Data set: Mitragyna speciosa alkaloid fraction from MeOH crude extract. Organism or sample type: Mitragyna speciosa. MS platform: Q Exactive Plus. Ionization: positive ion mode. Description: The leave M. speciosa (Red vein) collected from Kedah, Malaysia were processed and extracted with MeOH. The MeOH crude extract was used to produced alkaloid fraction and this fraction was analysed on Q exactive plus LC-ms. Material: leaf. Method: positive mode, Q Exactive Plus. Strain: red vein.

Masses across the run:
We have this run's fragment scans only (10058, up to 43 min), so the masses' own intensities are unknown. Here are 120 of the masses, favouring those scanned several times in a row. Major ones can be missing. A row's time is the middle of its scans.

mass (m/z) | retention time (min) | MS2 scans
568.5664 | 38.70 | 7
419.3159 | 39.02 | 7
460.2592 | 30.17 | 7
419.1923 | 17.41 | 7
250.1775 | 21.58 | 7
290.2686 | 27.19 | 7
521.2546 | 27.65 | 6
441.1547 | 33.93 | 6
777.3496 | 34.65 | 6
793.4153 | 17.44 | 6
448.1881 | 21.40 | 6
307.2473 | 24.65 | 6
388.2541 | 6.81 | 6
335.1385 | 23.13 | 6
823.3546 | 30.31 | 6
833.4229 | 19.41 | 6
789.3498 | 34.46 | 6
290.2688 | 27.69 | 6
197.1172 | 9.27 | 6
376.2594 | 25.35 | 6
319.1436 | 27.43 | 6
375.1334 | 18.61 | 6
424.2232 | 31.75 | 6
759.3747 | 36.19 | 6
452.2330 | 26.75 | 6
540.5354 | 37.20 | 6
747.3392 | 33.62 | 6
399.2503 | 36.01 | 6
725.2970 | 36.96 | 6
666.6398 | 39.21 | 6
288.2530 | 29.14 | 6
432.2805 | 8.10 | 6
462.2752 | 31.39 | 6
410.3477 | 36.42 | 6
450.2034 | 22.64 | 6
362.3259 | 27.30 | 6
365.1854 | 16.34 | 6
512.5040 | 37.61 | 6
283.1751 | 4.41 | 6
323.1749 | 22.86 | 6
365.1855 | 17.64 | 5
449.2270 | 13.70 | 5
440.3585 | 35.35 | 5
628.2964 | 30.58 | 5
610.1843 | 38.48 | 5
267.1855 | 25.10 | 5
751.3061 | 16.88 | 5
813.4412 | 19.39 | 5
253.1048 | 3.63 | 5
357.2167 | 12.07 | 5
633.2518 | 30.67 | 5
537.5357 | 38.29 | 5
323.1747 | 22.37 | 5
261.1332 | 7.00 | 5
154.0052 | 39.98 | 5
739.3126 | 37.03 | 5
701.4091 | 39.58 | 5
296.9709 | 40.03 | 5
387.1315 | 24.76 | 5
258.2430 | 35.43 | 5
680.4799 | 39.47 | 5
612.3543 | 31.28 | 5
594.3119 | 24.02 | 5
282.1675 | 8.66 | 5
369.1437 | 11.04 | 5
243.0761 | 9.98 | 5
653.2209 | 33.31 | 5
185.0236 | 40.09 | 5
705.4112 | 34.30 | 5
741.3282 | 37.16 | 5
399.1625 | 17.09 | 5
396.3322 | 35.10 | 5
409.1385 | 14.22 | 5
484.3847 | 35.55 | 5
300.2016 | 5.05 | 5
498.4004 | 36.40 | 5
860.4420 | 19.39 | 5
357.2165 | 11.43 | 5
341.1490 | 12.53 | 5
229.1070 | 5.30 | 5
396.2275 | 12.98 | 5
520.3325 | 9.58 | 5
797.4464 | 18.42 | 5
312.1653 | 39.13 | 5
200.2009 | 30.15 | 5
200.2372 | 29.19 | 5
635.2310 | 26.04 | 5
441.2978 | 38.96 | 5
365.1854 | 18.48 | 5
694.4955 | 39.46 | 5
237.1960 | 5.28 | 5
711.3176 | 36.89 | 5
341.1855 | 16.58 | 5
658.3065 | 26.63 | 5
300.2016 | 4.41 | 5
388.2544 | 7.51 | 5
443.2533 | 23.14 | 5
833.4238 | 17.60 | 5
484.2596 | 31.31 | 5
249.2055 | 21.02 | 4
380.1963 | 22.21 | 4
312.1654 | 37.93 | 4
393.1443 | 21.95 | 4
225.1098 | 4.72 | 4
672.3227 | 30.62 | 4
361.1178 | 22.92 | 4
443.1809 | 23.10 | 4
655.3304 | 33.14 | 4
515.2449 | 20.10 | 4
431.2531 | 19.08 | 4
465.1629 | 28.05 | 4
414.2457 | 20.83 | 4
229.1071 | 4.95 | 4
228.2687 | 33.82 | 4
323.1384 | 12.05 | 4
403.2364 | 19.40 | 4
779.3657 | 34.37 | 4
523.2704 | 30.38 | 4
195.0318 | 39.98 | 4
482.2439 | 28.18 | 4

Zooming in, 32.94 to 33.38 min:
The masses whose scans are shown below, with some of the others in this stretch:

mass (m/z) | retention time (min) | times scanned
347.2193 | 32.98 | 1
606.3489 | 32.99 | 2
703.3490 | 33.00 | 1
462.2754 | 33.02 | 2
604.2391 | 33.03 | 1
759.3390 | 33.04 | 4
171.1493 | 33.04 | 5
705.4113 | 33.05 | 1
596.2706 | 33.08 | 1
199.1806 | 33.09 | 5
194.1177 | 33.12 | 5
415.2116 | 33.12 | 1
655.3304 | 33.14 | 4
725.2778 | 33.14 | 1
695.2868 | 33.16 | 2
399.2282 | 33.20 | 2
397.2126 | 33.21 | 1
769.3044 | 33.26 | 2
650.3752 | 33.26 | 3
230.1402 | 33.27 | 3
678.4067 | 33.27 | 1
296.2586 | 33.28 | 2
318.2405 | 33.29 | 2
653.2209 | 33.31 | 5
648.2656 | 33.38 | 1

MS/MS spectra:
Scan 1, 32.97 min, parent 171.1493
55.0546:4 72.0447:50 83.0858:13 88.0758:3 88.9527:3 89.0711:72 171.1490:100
Ion C9H19N2O+, likely [M+H]+ of C9H18N2O; structure open. Estimated probability 0.90.
Structure candidates for C9H18N2O [M+H]+, most likely first:
- 3-Cyclohexyl-1,1-dimethylurea, CN(C)C(=O)NC1CCCCC1, p=0.14
- something else, p=0.86
Fragment ions:
- 55.0546 C4H7+ (loss of C5H12N2O)
- 72.0447 C3H6NO+ (loss of C6H13N)
- 83.0858 C6H11+ (loss of C3H8N2O)
- 88.0758 C4H10NO+ (loss of C5H9N)
- 89.0711 C3H9N2O+ (loss of C6H10)
- 171.1490 C9H19N2O+ (precursor)

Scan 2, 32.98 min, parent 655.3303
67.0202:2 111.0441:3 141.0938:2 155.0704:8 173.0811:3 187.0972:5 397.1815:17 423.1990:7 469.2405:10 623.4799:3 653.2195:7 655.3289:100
Ranked ion formulas (unconfirmed): C31H52NaO13+, score 0.22. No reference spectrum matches.

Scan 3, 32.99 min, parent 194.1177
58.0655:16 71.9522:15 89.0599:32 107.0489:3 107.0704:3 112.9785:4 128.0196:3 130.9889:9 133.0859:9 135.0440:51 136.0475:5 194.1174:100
The ion is C11H16NO2+. Estimated probability 1.00.
Structure candidates for C11H16NO2 [M]+, most likely first:
- (4-carboxyphenyl)methyl-trimethylazanium, C[N+](C)(C)Cc1ccc(C(=O)O)cc1, p=0.23
- something else, p=0.77
Fragment ions:
- 58.0655 C3H8N+ (loss of C8H8O2)
- 107.0489 C7H7O+ (loss of C4H9NO)
- 135.0440 C8H7O2+ (loss of C3H9N)
- 194.1174 C11H16NO2+ (precursor)

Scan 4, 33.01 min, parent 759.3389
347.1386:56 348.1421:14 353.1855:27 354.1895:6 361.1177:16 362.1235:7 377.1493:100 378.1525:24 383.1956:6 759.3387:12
Precursor ion composition C35H55N2O14S+; no structure assigned.
Fragment ions:
- 353.1855 C21H25N2O3+
- 383.1956 C22H27N2O4+
- 759.3387 C35H55N2O14S+ (precursor)

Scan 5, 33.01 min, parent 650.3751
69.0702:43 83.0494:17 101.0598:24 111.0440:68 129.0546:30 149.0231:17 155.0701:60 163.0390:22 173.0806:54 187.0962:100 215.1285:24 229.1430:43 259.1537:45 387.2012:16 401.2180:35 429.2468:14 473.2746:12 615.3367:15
Best ion formula, uncertain: C31H56NO13+. Estimated probability 0.60.
Fragment ions:
- 69.0702 C5H9+
- 83.0494 C5H7O+
- 101.0598 C5H9O2+
- 111.0440 C6H7O2+
- 129.0546 C6H9O3+
- 149.0231 C8H5O3+
- 155.0701 C8H11O3+
- 163.0390 C9H7O3+
- 173.0806 C8H13O4+
- 187.0962 C9H15O4+
- 215.1285 C11H19O4+
- 229.1430 C12H21O4+
- 259.1537 C13H23O5+
- 387.2012 C19H31O8+
- 401.2180 C20H33O8+
- 429.2468 C22H37O8+
- 473.2746 C24H41O9+ (loss of C7H15NO4)
- 615.3367 C31H51O12+ (loss of H2O + NH3)

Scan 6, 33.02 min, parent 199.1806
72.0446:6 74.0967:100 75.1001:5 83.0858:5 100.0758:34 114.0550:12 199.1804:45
Ion C11H23N2O+, likely [M+H]+ of C11H22N2O; structure open. Estimated probability 0.94.
Structure candidates for C11H22N2O [M+H]+, most likely first:
- 3-cyclohexyl-1,1-diethylurea, CCN(CC)C(=O)NC1CCCCC1, p=0.20
- something else, p=0.80
Fragment ions:
- 72.0446 C3H6NO+ (loss of C8H17N)
- 74.0967 C4H12N+ (loss of C7H11NO)
- 83.0858 C6H11+ (loss of C5H12N2O)
- 100.0758 C5H10NO+ (loss of C6H13N)
- 199.1804 C11H23N2O+ (precursor)

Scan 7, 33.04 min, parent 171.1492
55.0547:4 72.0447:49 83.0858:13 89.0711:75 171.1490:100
Ion C9H19N2O+, likely [M+H]+ of C9H18N2O; structure open. Estimated probability 0.89.
Structure candidates for C9H18N2O [M+H]+, most likely first:
- 3-Cyclohexyl-1,1-dimethylurea, CN(C)C(=O)NC1CCCCC1, p=0.14
- something else, p=0.86
Fragment ions:
- 55.0547 C4H7+ (loss of C5H12N2O)
- 72.0447 C3H6NO+ (loss of C6H13N)
- 83.0858 C6H11+ (loss of C3H8N2O)
- 89.0711 C3H9N2O+ (loss of C6H10)
- 171.1490 C9H19N2O+ (precursor)

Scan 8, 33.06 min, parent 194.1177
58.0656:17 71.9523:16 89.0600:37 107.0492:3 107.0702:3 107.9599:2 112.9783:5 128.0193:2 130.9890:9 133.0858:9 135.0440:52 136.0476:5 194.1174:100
The ion is C11H16NO2+. A better scan would help confirm this. Estimated probability 0.98.
Structure candidates for C11H16NO2 [M]+, most likely first:
- (4-carboxyphenyl)methyl-trimethylazanium, C[N+](C)(C)Cc1ccc(C(=O)O)cc1, p=0.37
- something else, p=0.63
Fragment ions:
- 58.0656 C3H8N+ (loss of C8H8O2)
- 107.0492 C7H7O+ (loss of C4H9NO)
- 135.0440 C8H7O2+ (loss of C3H9N)
- 194.1174 C11H16NO2+ (precursor)

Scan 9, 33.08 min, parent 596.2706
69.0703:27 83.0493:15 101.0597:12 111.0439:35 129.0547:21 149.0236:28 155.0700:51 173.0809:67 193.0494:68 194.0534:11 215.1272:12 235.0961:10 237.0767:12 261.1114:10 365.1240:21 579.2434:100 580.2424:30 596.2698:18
Precursor loses NH3 to 579.2434. Ranked ion formulas (unconfirmed): C29H42NO12+, score 0.79. The first would be C29H38O12 as [M+NH4]+. Under C29H42NO12+: assigned product ions: 580.2424 C28H38NO12+, 579.2434 C29H39O12+, 365.1240 C18H21O8+, 261.1114 C15H17O4+, 237.0767 C12H13O5+, 235.0961 C13H15O4+, 215.1272 C11H19O4+, 193.0494 C10H9O4+, 173.0809 C8H13O4+, 155.0700 C8H11O3+, 149.0236 C8H5O3+, 129.0547 C6H9O3+, 111.0439 C6H7O2+, 101.0597 C5H9O2+, 83.0493 C5H7O+, 69.0703 C5H9+. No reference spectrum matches.

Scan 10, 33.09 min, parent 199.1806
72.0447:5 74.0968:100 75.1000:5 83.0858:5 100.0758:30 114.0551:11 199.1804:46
Ion C11H23N2O+, likely [M+H]+ of C11H22N2O; structure open. Estimated probability 0.94.
Structure candidates for C11H22N2O [M+H]+, most likely first:
- 3-cyclohexyl-1,1-diethylurea, CCN(CC)C(=O)NC1CCCCC1, p=0.20
- something else, p=0.80
Fragment ions:
- 72.0447 C3H6NO+ (loss of C8H17N)
- 74.0968 C4H12N+ (loss of C7H11NO)
- 83.0858 C6H11+ (loss of C5H12N2O)
- 100.0758 C5H10NO+ (loss of C6H13N)
- 199.1804 C11H23N2O+ (precursor)

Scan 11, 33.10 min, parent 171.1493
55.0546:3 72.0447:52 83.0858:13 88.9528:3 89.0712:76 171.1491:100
Ion C9H19N2O+, likely [M+H]+ of C9H18N2O; structure open. Estimated probability 0.90.
Structure candidates for C9H18N2O [M+H]+, most likely first:
- 3-Cyclohexyl-1,1-dimethylurea, CN(C)C(=O)NC1CCCCC1, p=0.14
- something else, p=0.86
Fragment ions:
- 55.0546 C4H7+ (loss of C5H12N2O)
- 72.0447 C3H6NO+ (loss of C6H13N)
- 83.0858 C6H11+ (loss of C3H8N2O)
- 89.0712 C3H9N2O+ (loss of C6H10)
- 171.1491 C9H19N2O+ (precursor)

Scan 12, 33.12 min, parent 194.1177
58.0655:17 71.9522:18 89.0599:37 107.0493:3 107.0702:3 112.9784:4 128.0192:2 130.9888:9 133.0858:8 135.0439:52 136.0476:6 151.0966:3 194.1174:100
The ion is C11H16NO2+. Estimated probability 1.00.
Structure candidates for C11H16NO2 [M]+, most likely first:
- (4-carboxyphenyl)methyl-trimethylazanium, C[N+](C)(C)Cc1ccc(C(=O)O)cc1, p=0.23
- something else, p=0.77
Fragment ions:
- 58.0655 C3H8N+ (loss of C8H8O2)
- 107.0493 C7H7O+ (loss of C4H9NO)
- 135.0439 C8H7O2+ (loss of C3H9N)
- 194.1174 C11H16NO2+ (precursor)

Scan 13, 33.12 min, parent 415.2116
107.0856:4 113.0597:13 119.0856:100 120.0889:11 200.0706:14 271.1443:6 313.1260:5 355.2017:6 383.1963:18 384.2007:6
Ion C24H31O6+, likely [M+H]+ of C24H30O6; structure open. Estimated probability 0.75.
Fragment ions:
- 107.0856 C8H11+
- 113.0597 C6H9O2+
- 119.0856 C9H11+

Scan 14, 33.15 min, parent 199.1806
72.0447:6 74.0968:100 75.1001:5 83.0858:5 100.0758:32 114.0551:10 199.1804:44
Ion C11H23N2O+, likely [M+H]+ of C11H22N2O; structure open. Estimated probability 0.95.
Structure candidates for C11H22N2O [M+H]+, most likely first:
- 3-cyclohexyl-1,1-diethylurea, CCN(CC)C(=O)NC1CCCCC1, p=0.20
- something else, p=0.80
Fragment ions:
- 72.0447 C3H6NO+ (loss of C8H17N)
- 74.0968 C4H12N+ (loss of C7H11NO)
- 83.0858 C6H11+ (loss of C5H12N2O)
- 100.0758 C5H10NO+ (loss of C6H13N)
- 199.1804 C11H23N2O+ (precursor)

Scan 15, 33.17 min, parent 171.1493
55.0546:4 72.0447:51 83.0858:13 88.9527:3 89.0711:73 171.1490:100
Ion C9H19N2O+, likely [M+H]+ of C9H18N2O; structure open. Estimated probability 0.89.
Structure candidates for C9H18N2O [M+H]+, most likely first:
- 3-Cyclohexyl-1,1-dimethylurea, CN(C)C(=O)NC1CCCCC1, p=0.14
- something else, p=0.86
Fragment ions:
- 55.0546 C4H7+ (loss of C5H12N2O)
- 72.0447 C3H6NO+ (loss of C6H13N)
- 83.0858 C6H11+ (loss of C3H8N2O)
- 89.0711 C3H9N2O+ (loss of C6H10)
- 171.1490 C9H19N2O+ (precursor)

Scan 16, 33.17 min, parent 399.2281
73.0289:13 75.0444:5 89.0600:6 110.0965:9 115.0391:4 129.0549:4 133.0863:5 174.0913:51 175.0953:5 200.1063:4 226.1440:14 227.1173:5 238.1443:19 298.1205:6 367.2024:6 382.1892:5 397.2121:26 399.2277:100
[M+H]+ of C23H30N2O4. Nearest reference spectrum Mitragynine, CCC1CN2CCc3c([nH]c4cccc(OC)c34)C2CC1C(=COC)C(=O)OC; the fit is partial, so an isomer is as likely.
Fragment ions:
- 110.0965 C7H12N+
- 129.0549 C6H9O3+
- 174.0913 C11H12NO+
- 200.1063 C13H14NO+ (loss of C10H17NO3)
- 226.1440 C12H20NO3+ (loss of C11H11NO)
- 238.1443 C13H20NO3+ (loss of C10H11NO)
- 367.2024 C22H27N2O3+ (loss of CH4O)
- 399.2277 C23H31N2O4+ (precursor)

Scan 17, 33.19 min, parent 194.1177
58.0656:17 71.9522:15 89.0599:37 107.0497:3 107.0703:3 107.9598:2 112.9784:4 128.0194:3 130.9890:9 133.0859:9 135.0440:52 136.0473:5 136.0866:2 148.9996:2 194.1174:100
The ion is C11H16NO2+. A better scan would help confirm this. Estimated probability 0.98.
Structure candidates for C11H16NO2 [M]+, most likely first:
- (4-carboxyphenyl)methyl-trimethylazanium, C[N+](C)(C)Cc1ccc(C(=O)O)cc1, p=0.37
- something else, p=0.63
Fragment ions:
- 58.0656 C3H8N+ (loss of C8H8O2)
- 107.0497 C7H7O+ (loss of C4H9NO)
- 135.0440 C8H7O2+ (loss of C3H9N)
- 194.1174 C11H16NO2+ (precursor)

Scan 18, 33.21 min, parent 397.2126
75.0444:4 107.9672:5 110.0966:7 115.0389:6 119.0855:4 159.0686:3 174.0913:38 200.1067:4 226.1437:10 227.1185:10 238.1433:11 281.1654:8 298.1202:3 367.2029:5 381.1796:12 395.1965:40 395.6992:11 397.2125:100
Ion C23H29N2O4+, likely [M+H]+ of C23H28N2O4; structure open. Estimated probability 0.92.
Structure candidates for C23H28N2O4 [M+H]+, most likely first:
- Paynantheine, C=CC1CN2CCc3c([nH]c4cccc(OC)c34)C2CC1C(=COC)C(=O)OC, p=0.31
- something else, p=0.69
Fragment ions:
- 75.0444 C3H7O2+
- 110.0966 C7H12N+
- 115.0389 C5H7O3+
- 119.0855 C9H11+
- 174.0913 C11H12NO+
- 200.1067 C13H14NO+ (loss of C10H15NO3)
- 226.1437 C12H20NO3+ (loss of C11H9NO)
- 227.1185 C14H15N2O+ (loss of C9H14O3)
- 238.1433 C13H20NO3+ (loss of C10H9NO)
- 281.1654 C18H21N2O+ (loss of C5H8O3)
- 367.2029 C22H27N2O3+ (loss of CH2O)
- 381.1796 C22H25N2O4+ (loss of CH4)
- 397.2125 C23H29N2O4+ (precursor)

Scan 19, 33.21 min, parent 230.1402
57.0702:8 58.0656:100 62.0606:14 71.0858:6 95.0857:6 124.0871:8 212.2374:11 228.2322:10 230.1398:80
Best ion formula, uncertain: C12H16N5+. Estimated probability 0.64.
Structure candidates for C12H15N5 [M+H]+, most likely first:
- Cc1cc(C)nc(Nc2nc(C)cc(C)n2)n1, p=0.12
- Cc1cc(Nc2cc(C)nc(C)n2)nc(C)n1, p=0.12
- Cc1cc(Nc2nc(C)cc(C)n2)nc(C)n1 (in silico), p=0.04
- something else, p=0.72
Fragment ions:
- 57.0702 C4H9+ (loss of C8H7N5)
- 58.0656 C3H8N+ (loss of C9H8N4)
- 71.0858 C5H11+ (loss of C7H5N5)
- 95.0857 C7H11+ (loss of C5H5N5)
- 124.0871 C6H10N3+ (loss of C6H6N2)
- 230.1398 C12H16N5+ (precursor)

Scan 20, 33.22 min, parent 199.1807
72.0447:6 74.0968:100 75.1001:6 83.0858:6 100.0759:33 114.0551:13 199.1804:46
Ion C11H23N2O+, likely [M+H]+ of C11H22N2O; structure open. Estimated probability 0.94.
Structure candidates for C11H22N2O [M+H]+, most likely first:
- 3-cyclohexyl-1,1-diethylurea, CCN(CC)C(=O)NC1CCCCC1, p=0.20
- something else, p=0.80
Fragment ions:
- 72.0447 C3H6NO+ (loss of C8H17N)
- 74.0968 C4H12N+ (loss of C7H11NO)
- 83.0858 C6H11+ (loss of C5H12N2O)
- 100.0759 C5H10NO+ (loss of C6H13N)
- 199.1804 C11H23N2O+ (precursor)

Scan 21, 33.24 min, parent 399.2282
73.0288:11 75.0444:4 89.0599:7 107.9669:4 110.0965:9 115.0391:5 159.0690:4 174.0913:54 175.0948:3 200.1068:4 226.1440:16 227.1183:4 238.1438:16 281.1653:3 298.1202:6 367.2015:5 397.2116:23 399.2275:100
[M+H]+ of C23H30N2O4; best candidate, uncertain: Mitragynine, CCC1CN2CCc3c([nH]c4cccc(OC)c34)C2CC1C(=COC)C(=O)OC. Estimated probability 0.61.
Structure candidates for C23H30N2O4 [M+H]+, most likely first:
- Mitragynine, CCC1CN2CCc3c([nH]c4cccc(OC)c34)C2CC1C(=COC)C(=O)OC, p=0.61
- CCC1(C=C(OC)C(=O)OC)CCCN2CCc3c([nH]c4ccc(OC)cc34)C21, p=0.06
- CCC1CN2CCC3(O)C(=Nc4cccc(C)c43)C2CC1C(=COC)C(=O)OC, p=0.05
- CCC1CN2CCc3c([nH]c4cccc(OC)c34)C2CC1C(=CCO)C(=O)OC, p=0.04
- CCC1CN2CCc3c([nH]c4cccc(OC)c34)C2CC1C(=COC)C(=O)CO, p=0.03
- something else, p=0.21
Fragment ions:
- 73.0288 C3H5O2+
- 75.0444 C3H7O2+
- 110.0965 C7H12N+
- 115.0391 C5H7O3+
- 174.0913 C11H12NO+
- 200.1068 C13H14NO+ (loss of C10H17NO3)
- 226.1440 C12H20NO3+ (loss of C11H11NO)
- 227.1183 C14H15N2O+ (loss of C9H16O3)
- 238.1438 C13H20NO3+ (loss of C10H11NO)
- 281.1653 C18H21N2O+ (loss of C5H10O3)
- 298.1202 C18H18O4+•
- 367.2015 C22H27N2O3+ (loss of CH4O)
- 399.2275 C23H31N2O4+ (precursor)

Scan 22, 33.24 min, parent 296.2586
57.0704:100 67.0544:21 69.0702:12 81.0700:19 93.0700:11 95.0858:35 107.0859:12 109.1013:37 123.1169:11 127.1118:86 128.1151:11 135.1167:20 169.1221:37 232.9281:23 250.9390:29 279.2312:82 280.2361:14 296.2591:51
The ion is C18H34NO2+. Estimated probability 0.99.
Fragment ions:
- 57.0704 C4H9+
- 67.0544 C5H7+
- 69.0702 C5H9+
- 81.0700 C6H9+
- 93.0700 C7H9+
- 95.0858 C7H11+
- 107.0859 C8H11+ (loss of C10H23NO2)
- 109.1013 C8H13+ (loss of C10H21NO2)
- 123.1169 C9H15+ (loss of C9H19NO2)
- 127.1118 C8H15O+ (loss of C10H19NO)
- 135.1167 C10H15+ (loss of C8H19NO2)
- 169.1221 C10H17O2+ (loss of C8H17N)
- 279.2312 C18H31O2+ (loss of NH3)
- 296.2591 C18H34NO2+ (precursor)

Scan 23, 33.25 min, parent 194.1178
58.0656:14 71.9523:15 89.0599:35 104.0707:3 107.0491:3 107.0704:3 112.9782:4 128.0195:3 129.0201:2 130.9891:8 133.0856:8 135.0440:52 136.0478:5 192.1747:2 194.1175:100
The ion is C11H16NO2+. Estimated probability 1.00.
Structure candidates for C11H16NO2 [M]+, most likely first:
- (4-carboxyphenyl)methyl-trimethylazanium, C[N+](C)(C)Cc1ccc(C(=O)O)cc1, p=0.23
- something else, p=0.77
Fragment ions:
- 58.0656 C3H8N+ (loss of C8H8O2)
- 104.0707 C4H10NO2+ (loss of C7H6)
- 107.0491 C7H7O+ (loss of C4H9NO)
- 135.0440 C8H7O2+ (loss of C3H9N)
- 194.1175 C11H16NO2+ (precursor)

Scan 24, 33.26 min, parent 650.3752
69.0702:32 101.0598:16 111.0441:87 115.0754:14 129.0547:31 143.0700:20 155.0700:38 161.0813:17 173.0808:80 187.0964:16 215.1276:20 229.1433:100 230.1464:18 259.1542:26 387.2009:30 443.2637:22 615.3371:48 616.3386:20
Best ion formula, uncertain: C31H56NO13+. Estimated probability 0.60.
Fragment ions:
- 69.0702 C5H9+
- 101.0598 C5H9O2+
- 111.0441 C6H7O2+
- 115.0754 C6H11O2+
- 129.0547 C6H9O3+
- 143.0700 C7H11O3+
- 155.0700 C8H11O3+
- 161.0813 C7H13O4+
- 173.0808 C8H13O4+
- 187.0964 C9H15O4+
- 215.1276 C11H19O4+
- 229.1433 C12H21O4+
- 259.1542 C13H23O5+
- 387.2009 C19H31O8+
- 443.2637 C23H39O8+
- 615.3371 C31H51O12+ (loss of H2O + NH3)

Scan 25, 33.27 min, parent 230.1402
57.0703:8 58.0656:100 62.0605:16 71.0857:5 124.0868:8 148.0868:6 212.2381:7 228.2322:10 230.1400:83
Best ion formula, uncertain: C12H16N5+. Estimated probability 0.64.
Structure candidates for C12H15N5 [M+H]+, most likely first:
- Cc1cc(C)nc(Nc2nc(C)cc(C)n2)n1, p=0.12
- Cc1cc(Nc2cc(C)nc(C)n2)nc(C)n1, p=0.12
- Cc1cc(Nc2nc(C)cc(C)n2)nc(C)n1 (in silico), p=0.04
- something else, p=0.72
Fragment ions:
- 57.0703 C4H9+ (loss of C8H7N5)
- 58.0656 C3H8N+ (loss of C9H8N4)
- 71.0857 C5H11+ (loss of C7H5N5)
- 124.0868 C6H10N3+ (loss of C6H6N2)
- 148.0868 C8H10N3+ (loss of C4H6N2)
- 230.1400 C12H16N5+ (precursor)

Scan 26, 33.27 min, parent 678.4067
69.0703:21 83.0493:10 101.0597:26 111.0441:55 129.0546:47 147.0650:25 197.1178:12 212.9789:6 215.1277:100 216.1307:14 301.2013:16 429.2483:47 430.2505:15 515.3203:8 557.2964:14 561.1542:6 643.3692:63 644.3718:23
Ion C33H60NO13+, likely [M+NH4]+ of C33H56O13; structure open. Estimated probability 0.93.
Fragment ions:
- 69.0703 C5H9+
- 83.0493 C5H7O+
- 101.0597 C5H9O2+
- 111.0441 C6H7O2+
- 129.0546 C6H9O3+
- 147.0650 C6H11O4+
- 197.1178 C11H17O3+
- 215.1277 C11H19O4+
- 301.2013 C16H29O5+
- 429.2483 C22H37O8+
- 515.3203 C27H47O9+ (loss of C6H13NO4)
- 643.3692 C33H55O12+ (loss of H2O + NH3)

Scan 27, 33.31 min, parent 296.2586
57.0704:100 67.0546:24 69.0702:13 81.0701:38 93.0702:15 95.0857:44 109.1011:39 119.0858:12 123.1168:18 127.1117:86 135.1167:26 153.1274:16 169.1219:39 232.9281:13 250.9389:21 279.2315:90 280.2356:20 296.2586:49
The ion is C18H34NO2+. Estimated probability 0.99.
Fragment ions:
- 57.0704 C4H9+
- 67.0546 C5H7+
- 69.0702 C5H9+
- 81.0701 C6H9+
- 93.0702 C7H9+
- 95.0857 C7H11+
- 109.1011 C8H13+ (loss of C10H21NO2)
- 119.0858 C9H11+
- 123.1168 C9H15+ (loss of C9H19NO2)
- 127.1117 C8H15O+ (loss of C10H19NO)
- 135.1167 C10H15+ (loss of C8H19NO2)
- 153.1274 C10H17O+ (loss of C8H17NO)
- 169.1219 C10H17O2+ (loss of C8H17N)
- 279.2315 C18H31O2+ (loss of NH3)
- 296.2586 C18H34NO2+ (precursor)

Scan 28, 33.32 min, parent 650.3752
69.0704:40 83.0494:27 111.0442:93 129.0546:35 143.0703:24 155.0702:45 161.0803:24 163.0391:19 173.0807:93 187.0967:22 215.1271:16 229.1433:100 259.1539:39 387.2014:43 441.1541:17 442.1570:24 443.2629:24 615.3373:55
Best ion formula, uncertain: C31H56NO13+. Estimated probability 0.60.
Fragment ions:
- 69.0704 C5H9+
- 83.0494 C5H7O+
- 111.0442 C6H7O2+
- 129.0546 C6H9O3+
- 143.0703 C7H11O3+
- 155.0702 C8H11O3+
- 161.0803 C7H13O4+
- 163.0391 C9H7O3+
- 173.0807 C8H13O4+
- 187.0967 C9H15O4+
- 215.1271 C11H19O4+
- 229.1433 C12H21O4+
- 259.1539 C13H23O5+
- 387.2014 C19H31O8+
- 442.1570 C16H28NO13+
- 443.2629 C23H39O8+
- 615.3373 C31H51O12+ (loss of H2O + NH3)

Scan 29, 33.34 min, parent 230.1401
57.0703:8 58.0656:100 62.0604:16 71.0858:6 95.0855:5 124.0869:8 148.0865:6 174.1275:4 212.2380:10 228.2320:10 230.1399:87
Best ion formula, uncertain: C12H16N5+. Estimated probability 0.64.
Structure candidates for C12H15N5 [M+H]+, most likely first:
- Cc1cc(C)nc(Nc2nc(C)cc(C)n2)n1, p=0.12
- Cc1cc(Nc2cc(C)nc(C)n2)nc(C)n1, p=0.12
- Cc1cc(Nc2nc(C)cc(C)n2)nc(C)n1 (in silico), p=0.04
- something else, p=0.72
Fragment ions:
- 57.0703 C4H9+ (loss of C8H7N5)
- 58.0656 C3H8N+ (loss of C9H8N4)
- 71.0858 C5H11+ (loss of C7H5N5)
- 95.0855 C7H11+ (loss of C5H5N5)
- 124.0869 C6H10N3+ (loss of C6H6N2)
- 148.0865 C8H10N3+ (loss of C4H6N2)
- 230.1399 C12H16N5+ (precursor)

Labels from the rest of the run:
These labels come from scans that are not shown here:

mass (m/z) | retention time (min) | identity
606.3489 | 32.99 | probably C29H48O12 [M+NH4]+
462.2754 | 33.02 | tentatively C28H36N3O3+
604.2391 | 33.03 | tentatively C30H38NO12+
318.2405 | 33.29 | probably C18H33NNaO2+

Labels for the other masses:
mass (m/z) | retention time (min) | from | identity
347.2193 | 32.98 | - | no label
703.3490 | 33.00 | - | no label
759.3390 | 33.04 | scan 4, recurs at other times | C35H55N2O14S+ (perhaps background, or a peak's tail)
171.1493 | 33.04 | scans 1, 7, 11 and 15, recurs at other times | probably C9H18N2O [M+H]+ (perhaps background, or a peak's tail)
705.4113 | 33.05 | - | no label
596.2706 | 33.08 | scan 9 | no label
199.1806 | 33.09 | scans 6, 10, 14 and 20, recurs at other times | probably C11H22N2O [M+H]+ (perhaps background, or a peak's tail)
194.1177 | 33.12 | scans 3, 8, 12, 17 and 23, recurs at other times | C11H16NO2+ (perhaps background, or a peak's tail)
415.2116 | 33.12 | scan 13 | probably C24H30O6 [M+H]+
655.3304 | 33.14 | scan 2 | no label
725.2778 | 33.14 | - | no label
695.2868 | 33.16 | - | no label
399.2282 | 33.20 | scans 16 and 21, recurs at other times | tentatively Mitragynine or an isomer, C23H30N2O4 [M+H]+ (perhaps background, or a peak's tail)
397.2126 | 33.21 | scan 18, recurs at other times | probably C23H28N2O4 [M+H]+ (perhaps background, or a peak's tail)
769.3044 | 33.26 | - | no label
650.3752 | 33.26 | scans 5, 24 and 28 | tentatively C31H56NO13+
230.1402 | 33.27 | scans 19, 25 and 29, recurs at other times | tentatively C12H16N5+ (perhaps background, or a peak's tail)
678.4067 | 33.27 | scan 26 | probably C33H56O13 [M+NH4]+
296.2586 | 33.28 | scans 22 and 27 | C18H34NO2+
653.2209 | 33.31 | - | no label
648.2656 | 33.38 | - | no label